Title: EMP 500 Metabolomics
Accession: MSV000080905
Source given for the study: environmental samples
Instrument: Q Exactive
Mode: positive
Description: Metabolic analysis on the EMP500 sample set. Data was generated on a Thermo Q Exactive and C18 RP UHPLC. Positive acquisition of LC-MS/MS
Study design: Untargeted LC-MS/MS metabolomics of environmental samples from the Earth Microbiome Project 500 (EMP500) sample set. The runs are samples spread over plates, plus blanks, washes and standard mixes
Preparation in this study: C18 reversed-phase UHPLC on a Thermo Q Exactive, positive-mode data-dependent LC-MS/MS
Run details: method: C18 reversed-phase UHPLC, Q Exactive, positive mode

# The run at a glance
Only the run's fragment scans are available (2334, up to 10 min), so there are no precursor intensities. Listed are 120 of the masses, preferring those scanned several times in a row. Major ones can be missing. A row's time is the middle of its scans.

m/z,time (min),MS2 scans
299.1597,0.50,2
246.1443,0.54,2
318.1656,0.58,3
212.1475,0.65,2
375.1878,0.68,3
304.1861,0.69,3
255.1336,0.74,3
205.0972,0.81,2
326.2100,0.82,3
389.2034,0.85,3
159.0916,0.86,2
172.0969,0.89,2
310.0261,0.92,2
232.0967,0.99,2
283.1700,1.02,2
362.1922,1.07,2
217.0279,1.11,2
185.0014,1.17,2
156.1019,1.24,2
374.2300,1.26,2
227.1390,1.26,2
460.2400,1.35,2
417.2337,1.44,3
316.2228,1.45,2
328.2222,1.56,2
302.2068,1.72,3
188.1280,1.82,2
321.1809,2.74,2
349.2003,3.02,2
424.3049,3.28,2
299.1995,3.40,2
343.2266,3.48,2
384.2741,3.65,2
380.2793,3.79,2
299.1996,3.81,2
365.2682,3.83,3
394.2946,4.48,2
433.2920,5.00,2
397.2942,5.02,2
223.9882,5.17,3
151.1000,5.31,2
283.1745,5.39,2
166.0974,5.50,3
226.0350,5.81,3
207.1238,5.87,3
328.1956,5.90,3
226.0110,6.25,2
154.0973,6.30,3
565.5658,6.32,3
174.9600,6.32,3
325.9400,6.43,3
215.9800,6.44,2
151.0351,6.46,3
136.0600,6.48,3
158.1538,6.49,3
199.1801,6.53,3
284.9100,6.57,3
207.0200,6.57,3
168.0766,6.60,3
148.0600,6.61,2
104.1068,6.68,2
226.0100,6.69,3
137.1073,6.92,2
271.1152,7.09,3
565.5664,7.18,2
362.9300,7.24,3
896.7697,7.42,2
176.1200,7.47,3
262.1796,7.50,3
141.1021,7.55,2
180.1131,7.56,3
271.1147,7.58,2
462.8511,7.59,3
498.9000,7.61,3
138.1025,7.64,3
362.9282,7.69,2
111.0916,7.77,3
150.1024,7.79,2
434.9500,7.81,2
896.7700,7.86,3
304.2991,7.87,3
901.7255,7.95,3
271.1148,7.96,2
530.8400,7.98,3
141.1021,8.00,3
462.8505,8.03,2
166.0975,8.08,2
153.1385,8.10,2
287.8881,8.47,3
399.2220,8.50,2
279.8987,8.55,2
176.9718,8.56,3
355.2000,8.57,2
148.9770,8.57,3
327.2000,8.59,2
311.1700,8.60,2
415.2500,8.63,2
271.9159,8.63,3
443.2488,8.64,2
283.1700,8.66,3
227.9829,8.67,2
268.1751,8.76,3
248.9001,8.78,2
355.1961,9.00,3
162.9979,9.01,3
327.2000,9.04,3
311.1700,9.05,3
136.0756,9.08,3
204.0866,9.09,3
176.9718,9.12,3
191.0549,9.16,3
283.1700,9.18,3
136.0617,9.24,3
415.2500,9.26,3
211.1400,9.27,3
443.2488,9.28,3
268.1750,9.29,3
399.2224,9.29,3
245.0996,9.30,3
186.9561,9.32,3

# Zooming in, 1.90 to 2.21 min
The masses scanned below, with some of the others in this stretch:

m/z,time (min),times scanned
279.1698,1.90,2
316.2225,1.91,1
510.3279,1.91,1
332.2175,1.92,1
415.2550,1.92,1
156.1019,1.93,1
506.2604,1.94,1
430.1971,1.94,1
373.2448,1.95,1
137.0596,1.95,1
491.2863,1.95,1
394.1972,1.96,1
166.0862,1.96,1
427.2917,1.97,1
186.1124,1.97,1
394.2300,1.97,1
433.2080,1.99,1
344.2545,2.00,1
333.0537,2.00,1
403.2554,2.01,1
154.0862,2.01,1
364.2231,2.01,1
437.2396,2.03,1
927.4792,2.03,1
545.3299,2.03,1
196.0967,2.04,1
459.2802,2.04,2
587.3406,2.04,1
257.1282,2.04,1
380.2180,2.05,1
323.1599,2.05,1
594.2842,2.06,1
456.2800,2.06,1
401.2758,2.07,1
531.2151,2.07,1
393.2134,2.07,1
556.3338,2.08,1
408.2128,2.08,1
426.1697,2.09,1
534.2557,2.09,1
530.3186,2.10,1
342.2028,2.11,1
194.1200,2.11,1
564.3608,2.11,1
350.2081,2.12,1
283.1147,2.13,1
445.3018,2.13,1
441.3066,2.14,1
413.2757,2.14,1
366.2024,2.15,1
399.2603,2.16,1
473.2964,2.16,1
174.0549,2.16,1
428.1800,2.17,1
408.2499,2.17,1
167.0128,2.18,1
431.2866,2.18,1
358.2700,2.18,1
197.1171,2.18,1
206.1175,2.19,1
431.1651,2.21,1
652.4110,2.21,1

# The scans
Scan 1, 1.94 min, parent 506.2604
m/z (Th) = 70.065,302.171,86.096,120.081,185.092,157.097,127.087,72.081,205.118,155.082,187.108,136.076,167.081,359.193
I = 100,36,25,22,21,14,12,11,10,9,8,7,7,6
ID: Small ions: 157.097 C7H13N2O2+, 120.081 C8H10N+, 86.096 C5H12N+, 72.081 C4H10N+, 70.065 C4H8N+. Commonly read as 120.081 (phenylalanine immonium), 86.096 (leucine or isoleucine immonium), 70.065 (proline immonium), though other structures fit. Tentative formulas, best first: C24H36N5O7+ 0.26.

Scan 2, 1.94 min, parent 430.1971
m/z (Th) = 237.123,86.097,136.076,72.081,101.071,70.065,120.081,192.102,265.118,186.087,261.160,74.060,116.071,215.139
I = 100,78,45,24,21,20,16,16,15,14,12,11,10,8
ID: Peaks explained: 237.123 C12H17N2O3+, 136.076 C8H10NO+, 86.097 C5H12N+, 72.081 C4H10N+. [M+H]+ of C22H27N3O6; probably Thr-Tyr-Phe, CC(O)C(N)C(=O)NC(Cc1ccc(O)cc1)C(=O)NC(Cc1ccccc1)C(=O)O or a near isomer.

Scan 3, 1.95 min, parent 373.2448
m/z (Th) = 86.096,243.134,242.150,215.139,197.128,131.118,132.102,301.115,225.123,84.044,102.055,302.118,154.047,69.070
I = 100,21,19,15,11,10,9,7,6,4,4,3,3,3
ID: Assigned ions: 243.134 C11H19N2O4+, 242.150 C11H20N3O3+, 86.096 C5H12N+. [M+H]+ of C17H32N4O5; a weak lead is Gln-Leu-Ile, CCC(C)C(NC(=O)C(CC(C)C)NC(=O)C(N)CCC(N)=O)C(=O)O or something close to it.

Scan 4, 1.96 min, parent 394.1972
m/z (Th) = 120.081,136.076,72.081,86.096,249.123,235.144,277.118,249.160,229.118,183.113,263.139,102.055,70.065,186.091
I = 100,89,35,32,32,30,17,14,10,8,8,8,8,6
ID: Assigned ions: 136.076 C8H10NO+, 120.081 C8H10N+, 86.096 C5H12N+, 72.081 C4H10N+. Ion C19H28N3O6+, likely [M+H]+ of C19H27N3O6; structure open.
Ranked candidates for C19H27N3O6 [M+H]+: Phe-Glu-Val, CC(C)C(NC(=O)C(CCC(=O)O)NC(=O)C(N)Cc1ccccc1)C(=O)O (0.24); Glu-Phe-Val, CC(C)C(NC(=O)C(Cc1ccccc1)NC(=O)C(N)CCC(=O)O)C(=O)O (0.08); something else (0.68)

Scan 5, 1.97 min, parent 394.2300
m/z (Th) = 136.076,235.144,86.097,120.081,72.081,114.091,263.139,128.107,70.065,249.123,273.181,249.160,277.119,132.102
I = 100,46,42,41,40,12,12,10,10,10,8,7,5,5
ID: Small ions: 136.076 C8H10NO+, 120.081 C8H10N+, 114.091 C6H12NO+, 86.097 C5H12N+, 72.081 C4H10N+. Commonly read as 136.076 (tyrosine immonium), 120.081 (phenylalanine immonium), 86.097 (leucine or isoleucine immonium), though other structures fit.

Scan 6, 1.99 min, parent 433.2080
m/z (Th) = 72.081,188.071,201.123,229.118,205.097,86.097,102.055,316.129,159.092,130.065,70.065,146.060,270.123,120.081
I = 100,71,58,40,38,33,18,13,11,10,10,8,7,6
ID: Assigned product ions: 229.118 C10H17N2O4+, 201.123 C9H17N2O3+, 188.071 C11H10NO2+, 72.081 C4H10N+. [M+H]+ of C21H28N4O6; a weak lead is CC(C)C(N)C(=O)NC(CCC(=O)O)C(=O)NC(Cc1c[nH]c2ccccc12)C(=O)O or something close to it.
Ranked candidates for C21H28N4O6 [M+H]+: CC(C)C(N)C(=O)NC(CCC(=O)O)C(=O)NC(Cc1c[nH]c2ccccc12)C(=O)O (0.34); CC(C)C(NC(=O)C(N)CCC(=O)O)C(=O)NC(Cc1c[nH]c2ccccc12)C(=O)O (0.07); something else (0.59)

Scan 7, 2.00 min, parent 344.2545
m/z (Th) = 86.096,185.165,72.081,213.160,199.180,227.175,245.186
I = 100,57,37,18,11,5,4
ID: Fragments: 213.160 C11H21N2O2+, 185.165 C10H21N2O+, 86.096 C5H12N+, 72.081 C4H10N+. Ion C17H34N3O4+, likely [M+H]+ of C17H33N3O4; structure open.
Ranked candidates for C17H33N3O4 [M+H]+: Val-Ile-Ile, CCC(C)C(NC(=O)C(NC(=O)C(N)C(C)C)C(C)CC)C(=O)O (0.06); Val-Ile-Leu, CCC(C)C(NC(=O)C(N)C(C)C)C(=O)NC(CC(C)C)C(=O)O (0.04); Val-Leu-Ile, CCC(C)C(NC(=O)C(CC(C)C)NC(=O)C(N)C(C)C)C(=O)O (0.03); something else (0.87)

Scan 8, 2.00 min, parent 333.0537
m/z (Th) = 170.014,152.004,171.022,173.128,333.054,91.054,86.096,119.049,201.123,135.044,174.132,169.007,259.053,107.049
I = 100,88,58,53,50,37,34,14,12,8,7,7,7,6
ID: Tentative formulas, best first: C15H13N2O5S+ 0.88. The first would be C15H12N2O5S as [M+H]+. Under C15H13N2O5S+: fragments: 259.053 C13H11N2O2S+, 169.007 C6H5N2O2S+, 135.044 C8H7O2+, 119.049 C8H7O+, 107.049 C7H7O+, 91.054 C7H7+.

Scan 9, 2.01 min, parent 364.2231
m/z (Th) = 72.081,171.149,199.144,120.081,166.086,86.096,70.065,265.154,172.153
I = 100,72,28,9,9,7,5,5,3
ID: Fragment formulas: 171.149 C9H19N2O+, 72.081 C4H10N+. [M+H]+ of C19H29N3O4; probably Val-Val-Phe, CC(C)C(N)C(=O)NC(C(=O)NC(Cc1ccccc1)C(=O)O)C(C)C or a near isomer. Class: Polypeptides.

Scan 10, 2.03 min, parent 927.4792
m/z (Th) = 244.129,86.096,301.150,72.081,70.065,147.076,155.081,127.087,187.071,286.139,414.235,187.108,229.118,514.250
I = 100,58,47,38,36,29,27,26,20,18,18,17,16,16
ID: Small ions: 155.081 C7H11N2O2+, 147.076 C5H11N2O3+, 86.096 C5H12N+, 72.081 C4H10N+, 70.065 C4H8N+. Commonly read as 86.096 (leucine or isoleucine immonium), 70.065 (proline immonium), though other structures fit.

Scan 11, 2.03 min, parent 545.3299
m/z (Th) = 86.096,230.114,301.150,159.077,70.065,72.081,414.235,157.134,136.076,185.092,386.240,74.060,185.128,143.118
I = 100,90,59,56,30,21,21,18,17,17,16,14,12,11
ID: Small ions: 159.077 C6H11N2O3+, 157.134 C8H17N2O+, 86.096 C5H12N+, 72.081 C4H10N+, 70.065 C4H8N+. Commonly read as 86.096 (leucine or isoleucine immonium), 70.065 (proline immonium), though other structures fit.

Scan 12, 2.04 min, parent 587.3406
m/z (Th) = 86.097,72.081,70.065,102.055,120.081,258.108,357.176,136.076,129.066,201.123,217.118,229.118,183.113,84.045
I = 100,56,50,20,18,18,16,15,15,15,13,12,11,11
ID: Fragment formulas: 86.097 C5H12N+, 72.081 C4H10N+. Best ion formula, uncertain: C26H47N6O9+.

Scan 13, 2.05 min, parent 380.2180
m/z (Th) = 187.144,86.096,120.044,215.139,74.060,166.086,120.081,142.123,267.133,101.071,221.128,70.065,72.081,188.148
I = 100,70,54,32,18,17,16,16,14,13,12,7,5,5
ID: Fragment formulas: 215.139 C10H19N2O3+, 187.144 C9H19N2O2+, 120.044 C7H6NO+, 86.096 C5H12N+. [M+H]+ of C19H29N3O5; a weak lead is Thr-Ile-Phe, CCC(C)C(NC(=O)C(N)C(C)O)C(=O)NC(Cc1ccccc1)C(=O)O or something close to it.

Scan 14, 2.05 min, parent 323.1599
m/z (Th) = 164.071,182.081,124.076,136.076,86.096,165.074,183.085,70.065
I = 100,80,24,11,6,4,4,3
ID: Peaks explained: 182.081 C9H12NO3+, 164.071 C9H10NO2+. Best ion formula, uncertain: C16H23N2O5+.

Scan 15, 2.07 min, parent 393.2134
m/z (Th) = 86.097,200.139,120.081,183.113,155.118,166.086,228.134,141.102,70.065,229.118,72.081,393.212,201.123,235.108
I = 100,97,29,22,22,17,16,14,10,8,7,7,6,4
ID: Fragments: 200.139 C9H18N3O2+, 86.097 C5H12N+. [M+H]+ of C19H28N4O5; a weak lead is Asn-Ile-Phe, CCC(C)C(NC(=O)C(N)CC(N)=O)C(=O)NC(Cc1ccccc1)C(=O)O or something close to it.
Ranked candidates for C19H28N4O5 [M+H]+: Asn-Ile-Phe, CCC(C)C(NC(=O)C(N)CC(N)=O)C(=O)NC(Cc1ccccc1)C(=O)O (0.10); Asn-Leu-Phe, CC(C)CC(NC(=O)C(N)CC(N)=O)C(=O)NC(Cc1ccccc1)C(=O)O (0.08); something else (0.82)

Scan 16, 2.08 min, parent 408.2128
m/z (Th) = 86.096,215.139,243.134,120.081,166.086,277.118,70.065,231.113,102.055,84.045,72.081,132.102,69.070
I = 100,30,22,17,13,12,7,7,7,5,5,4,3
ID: Assigned product ions: 243.134 C11H19N2O4+, 215.139 C10H19N2O3+, 120.081 C8H10N+, 86.096 C5H12N+. [M+H]+ of C20H29N3O6; a weak lead is Ile-Glu-Phe, CCC(C)C(N)C(=O)NC(CCC(=O)O)C(=O)NC(Cc1ccccc1)C(=O)O or something close to it.
Ranked candidates for C20H29N3O6 [M+H]+: Ile-Glu-Phe, CCC(C)C(N)C(=O)NC(CCC(=O)O)C(=O)NC(Cc1ccccc1)C(=O)O (0.34); Leu-Glu-Phe, CC(C)CC(N)C(=O)NC(CCC(=O)O)C(=O)NC(Cc1ccccc1)C(=O)O (0.09); Glu-Ile-Phe, CCC(C)C(NC(=O)C(N)CCC(=O)O)C(=O)NC(Cc1ccccc1)C(=O)O (0.04); something else (0.53)

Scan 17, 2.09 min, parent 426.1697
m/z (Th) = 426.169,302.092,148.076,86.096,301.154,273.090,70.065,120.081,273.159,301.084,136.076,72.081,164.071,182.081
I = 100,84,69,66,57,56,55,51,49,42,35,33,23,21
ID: Small ions: 136.076 C8H10NO+, 120.081 C8H10N+, 86.096 C5H12N+, 72.081 C4H10N+, 70.065 C4H8N+. Commonly read as 136.076 (tyrosine immonium), 120.081 (phenylalanine immonium), 86.096 (leucine or isoleucine immonium), though other structures fit. Tentative formulas, best first: C19H28N3O6S+ 0.28.

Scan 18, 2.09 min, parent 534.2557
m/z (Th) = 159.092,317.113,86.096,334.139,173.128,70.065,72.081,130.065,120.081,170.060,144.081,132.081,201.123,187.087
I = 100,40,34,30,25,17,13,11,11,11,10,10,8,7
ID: Ion C25H36N5O8+, likely [M+H]+ of C25H35N5O8; structure open.
Ranked candidates for C25H35N5O8 [M+H]+: CCC(C)C(NC(=O)C(N)CO)C(=O)NC(Cc1c[nH]c2ccccc12)C(=O)NC(CCC(=O)O)C(=O)O (in silico) (0.05); CC(C)CC(NC(=O)C(N)CO)C(=O)NC(Cc1c[nH]c2ccccc12)C(=O)NC(CCC(=O)O)C(=O)O (in silico) (0.05); something else (0.90)

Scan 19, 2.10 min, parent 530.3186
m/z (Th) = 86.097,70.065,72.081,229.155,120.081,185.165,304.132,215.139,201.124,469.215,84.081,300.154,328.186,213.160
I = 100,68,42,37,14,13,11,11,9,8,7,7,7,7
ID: Ion C24H44N5O8+, likely [M+H]+ of C24H43N5O8; structure open. A better scan would help confirm this.

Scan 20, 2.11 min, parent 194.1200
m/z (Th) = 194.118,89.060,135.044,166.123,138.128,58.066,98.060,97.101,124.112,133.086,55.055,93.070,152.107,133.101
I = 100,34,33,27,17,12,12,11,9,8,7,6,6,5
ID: Small ions: 89.060 C4H9O2+, 58.066 C3H8N+, 55.055 C4H7+. Commonly read as 89.060 (polyethylene glycol unit), though other structures fit.

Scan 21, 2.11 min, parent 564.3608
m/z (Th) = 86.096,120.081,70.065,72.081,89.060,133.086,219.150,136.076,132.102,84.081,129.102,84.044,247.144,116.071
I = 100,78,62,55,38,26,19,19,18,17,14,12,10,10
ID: Ion formula C24H54NO13+; adduct and structure open. A better scan would help confirm this.

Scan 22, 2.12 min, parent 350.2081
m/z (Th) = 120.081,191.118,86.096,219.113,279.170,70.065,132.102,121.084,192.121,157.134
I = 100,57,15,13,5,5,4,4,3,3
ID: Assigned product ions: 191.118 C11H15N2O+, 120.081 C8H10N+. Ion C18H28N3O4+, likely [M+H]+ of C18H27N3O4; structure open.
Ranked candidates for C18H27N3O4 [M+H]+: Ala-Phe-Leu, CC(C)CC(NC(=O)C(Cc1ccccc1)NC(=O)C(C)N)C(=O)O (0.16); Ala-Phe-Ile, CCC(C)C(NC(=O)C(Cc1ccccc1)NC(=O)C(C)N)C(=O)O (0.12); something else (0.72)

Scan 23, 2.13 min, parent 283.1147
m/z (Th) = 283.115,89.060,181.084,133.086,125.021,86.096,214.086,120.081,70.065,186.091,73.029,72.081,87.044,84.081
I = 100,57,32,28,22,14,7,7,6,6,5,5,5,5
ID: Small ions: 133.086 C6H13O3+, 120.081 C8H10N+, 89.060 C4H9O2+, 86.096 C5H12N+, 70.065 C4H8N+. Commonly read as 133.086 (polyethylene glycol unit), 89.060 (polyethylene glycol unit), 86.096 (leucine or isoleucine immonium), though other structures fit.

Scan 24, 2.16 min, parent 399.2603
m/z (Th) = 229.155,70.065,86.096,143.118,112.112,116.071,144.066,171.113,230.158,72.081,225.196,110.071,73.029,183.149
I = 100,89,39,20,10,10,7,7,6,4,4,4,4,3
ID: Assigned product ions: 229.155 C11H21N2O3+, 86.096 C5H12N+, 70.065 C4H8N+. [M+H]+ of C19H34N4O5; a weak lead is CCC(C)C(NC(=O)C1CCCN1C(=O)C(NC(=O)C(C)N)C(C)C)C(=O)O or something close to it.
Ranked candidates for C19H34N4O5 [M+H]+: CCC(C)C(NC(=O)C1CCCN1C(=O)C(NC(=O)C(C)N)C(C)C)C(=O)O (0.36); CC(C)CC(NC(=O)C1CCCN1C(=O)C(NC(=O)C(C)N)C(C)C)C(=O)O (in silico) (0.03); something else (0.61)

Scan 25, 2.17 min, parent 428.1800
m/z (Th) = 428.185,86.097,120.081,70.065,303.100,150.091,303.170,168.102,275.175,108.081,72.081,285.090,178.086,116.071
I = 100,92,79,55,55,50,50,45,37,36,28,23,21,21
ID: Small ions: 150.091 C9H12NO+, 120.081 C8H10N+, 108.081 C7H10N+, 86.097 C5H12N+, 70.065 C4H8N+. Commonly read as 120.081 (phenylalanine immonium), 86.097 (leucine or isoleucine immonium), 70.065 (proline immonium), though other structures fit. Tentative formulas, best first: C22H26N3O6+ 0.09.

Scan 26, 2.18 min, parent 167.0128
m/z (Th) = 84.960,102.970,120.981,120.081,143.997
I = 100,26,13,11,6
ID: Likely calcium adduct ion: CaC5H7N2O2+.

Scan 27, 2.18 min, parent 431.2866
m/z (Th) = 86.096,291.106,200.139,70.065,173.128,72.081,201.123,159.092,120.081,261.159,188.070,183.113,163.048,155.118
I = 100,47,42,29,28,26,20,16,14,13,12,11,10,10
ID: Ion C20H39N4O6+, likely [M+H]+ of C20H38N4O6; structure open. A better scan would help confirm this.

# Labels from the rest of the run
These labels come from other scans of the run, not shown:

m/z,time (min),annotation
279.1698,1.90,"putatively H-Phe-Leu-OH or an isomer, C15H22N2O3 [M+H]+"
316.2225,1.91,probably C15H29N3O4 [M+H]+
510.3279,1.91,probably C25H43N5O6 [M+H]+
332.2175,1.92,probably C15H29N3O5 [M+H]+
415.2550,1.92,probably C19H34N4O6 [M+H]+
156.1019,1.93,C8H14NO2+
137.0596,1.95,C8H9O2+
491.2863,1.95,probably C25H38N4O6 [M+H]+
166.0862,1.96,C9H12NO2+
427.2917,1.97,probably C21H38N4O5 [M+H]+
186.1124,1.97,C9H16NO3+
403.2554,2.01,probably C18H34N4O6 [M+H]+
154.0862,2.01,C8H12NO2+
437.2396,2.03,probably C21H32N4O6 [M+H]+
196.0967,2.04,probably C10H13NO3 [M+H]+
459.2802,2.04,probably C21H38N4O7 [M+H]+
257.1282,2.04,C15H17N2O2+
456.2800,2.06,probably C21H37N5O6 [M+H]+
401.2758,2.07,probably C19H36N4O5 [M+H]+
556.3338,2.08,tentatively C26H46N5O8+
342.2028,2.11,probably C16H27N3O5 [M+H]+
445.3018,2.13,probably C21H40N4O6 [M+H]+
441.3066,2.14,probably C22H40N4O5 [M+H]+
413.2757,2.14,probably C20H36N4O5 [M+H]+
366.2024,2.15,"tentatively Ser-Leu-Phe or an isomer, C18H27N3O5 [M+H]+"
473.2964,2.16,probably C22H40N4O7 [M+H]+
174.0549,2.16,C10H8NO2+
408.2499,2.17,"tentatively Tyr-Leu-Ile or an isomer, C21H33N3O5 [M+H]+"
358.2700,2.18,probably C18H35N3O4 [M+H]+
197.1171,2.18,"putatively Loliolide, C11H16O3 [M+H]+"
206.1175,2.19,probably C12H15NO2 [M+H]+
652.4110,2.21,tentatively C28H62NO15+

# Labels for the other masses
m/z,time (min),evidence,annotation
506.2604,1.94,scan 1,not assigned
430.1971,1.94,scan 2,"likely Thr-Tyr-Phe or an isomer, C22H27N3O6 [M+H]+"
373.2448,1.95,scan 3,"tentatively Gln-Leu-Ile or an isomer, C17H32N4O5 [M+H]+"
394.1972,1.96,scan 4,probably C19H27N3O6 [M+H]+
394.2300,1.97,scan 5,not assigned
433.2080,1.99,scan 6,"tentatively CC(C)C(N)C(=O)NC(CCC(=O)O)C(=O)NC(Cc1c[nH]c2ccccc12)C(=O)O or an isomer, C21H28N4O6 [M+H]+"
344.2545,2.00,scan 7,probably C17H33N3O4 [M+H]+
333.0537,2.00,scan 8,not assigned
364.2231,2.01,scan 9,"likely Val-Val-Phe or an isomer, C19H29N3O4 [M+H]+"
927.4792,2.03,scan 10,not assigned
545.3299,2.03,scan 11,not assigned
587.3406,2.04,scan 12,tentatively C26H47N6O9+
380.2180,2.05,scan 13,"tentatively Thr-Ile-Phe or an isomer, C19H29N3O5 [M+H]+"
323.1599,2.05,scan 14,tentatively C16H23N2O5+
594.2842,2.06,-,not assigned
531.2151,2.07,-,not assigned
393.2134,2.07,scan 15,"tentatively Asn-Ile-Phe or an isomer, C19H28N4O5 [M+H]+"
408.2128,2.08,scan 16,"tentatively Ile-Glu-Phe or an isomer, C20H29N3O6 [M+H]+"
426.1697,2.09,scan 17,not assigned
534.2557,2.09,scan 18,probably C25H35N5O8 [M+H]+
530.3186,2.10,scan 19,probably C24H43N5O8 [M+H]+
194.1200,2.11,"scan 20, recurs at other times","not assigned (perhaps background, or a peak's tail)"
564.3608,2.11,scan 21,probably C24H54NO13+
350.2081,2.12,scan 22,probably C18H27N3O4 [M+H]+
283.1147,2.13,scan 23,not assigned
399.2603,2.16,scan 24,"tentatively CCC(C)C(NC(=O)C1CCCN1C(=O)C(NC(=O)C(C)N)C(C)C)C(=O)O or an isomer, C19H34N4O5 [M+H]+"
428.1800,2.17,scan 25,not assigned
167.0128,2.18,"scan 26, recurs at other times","probably a calcium adduct ion (perhaps background, or a peak's tail)"
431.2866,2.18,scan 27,probably C20H38N4O6 [M+H]+
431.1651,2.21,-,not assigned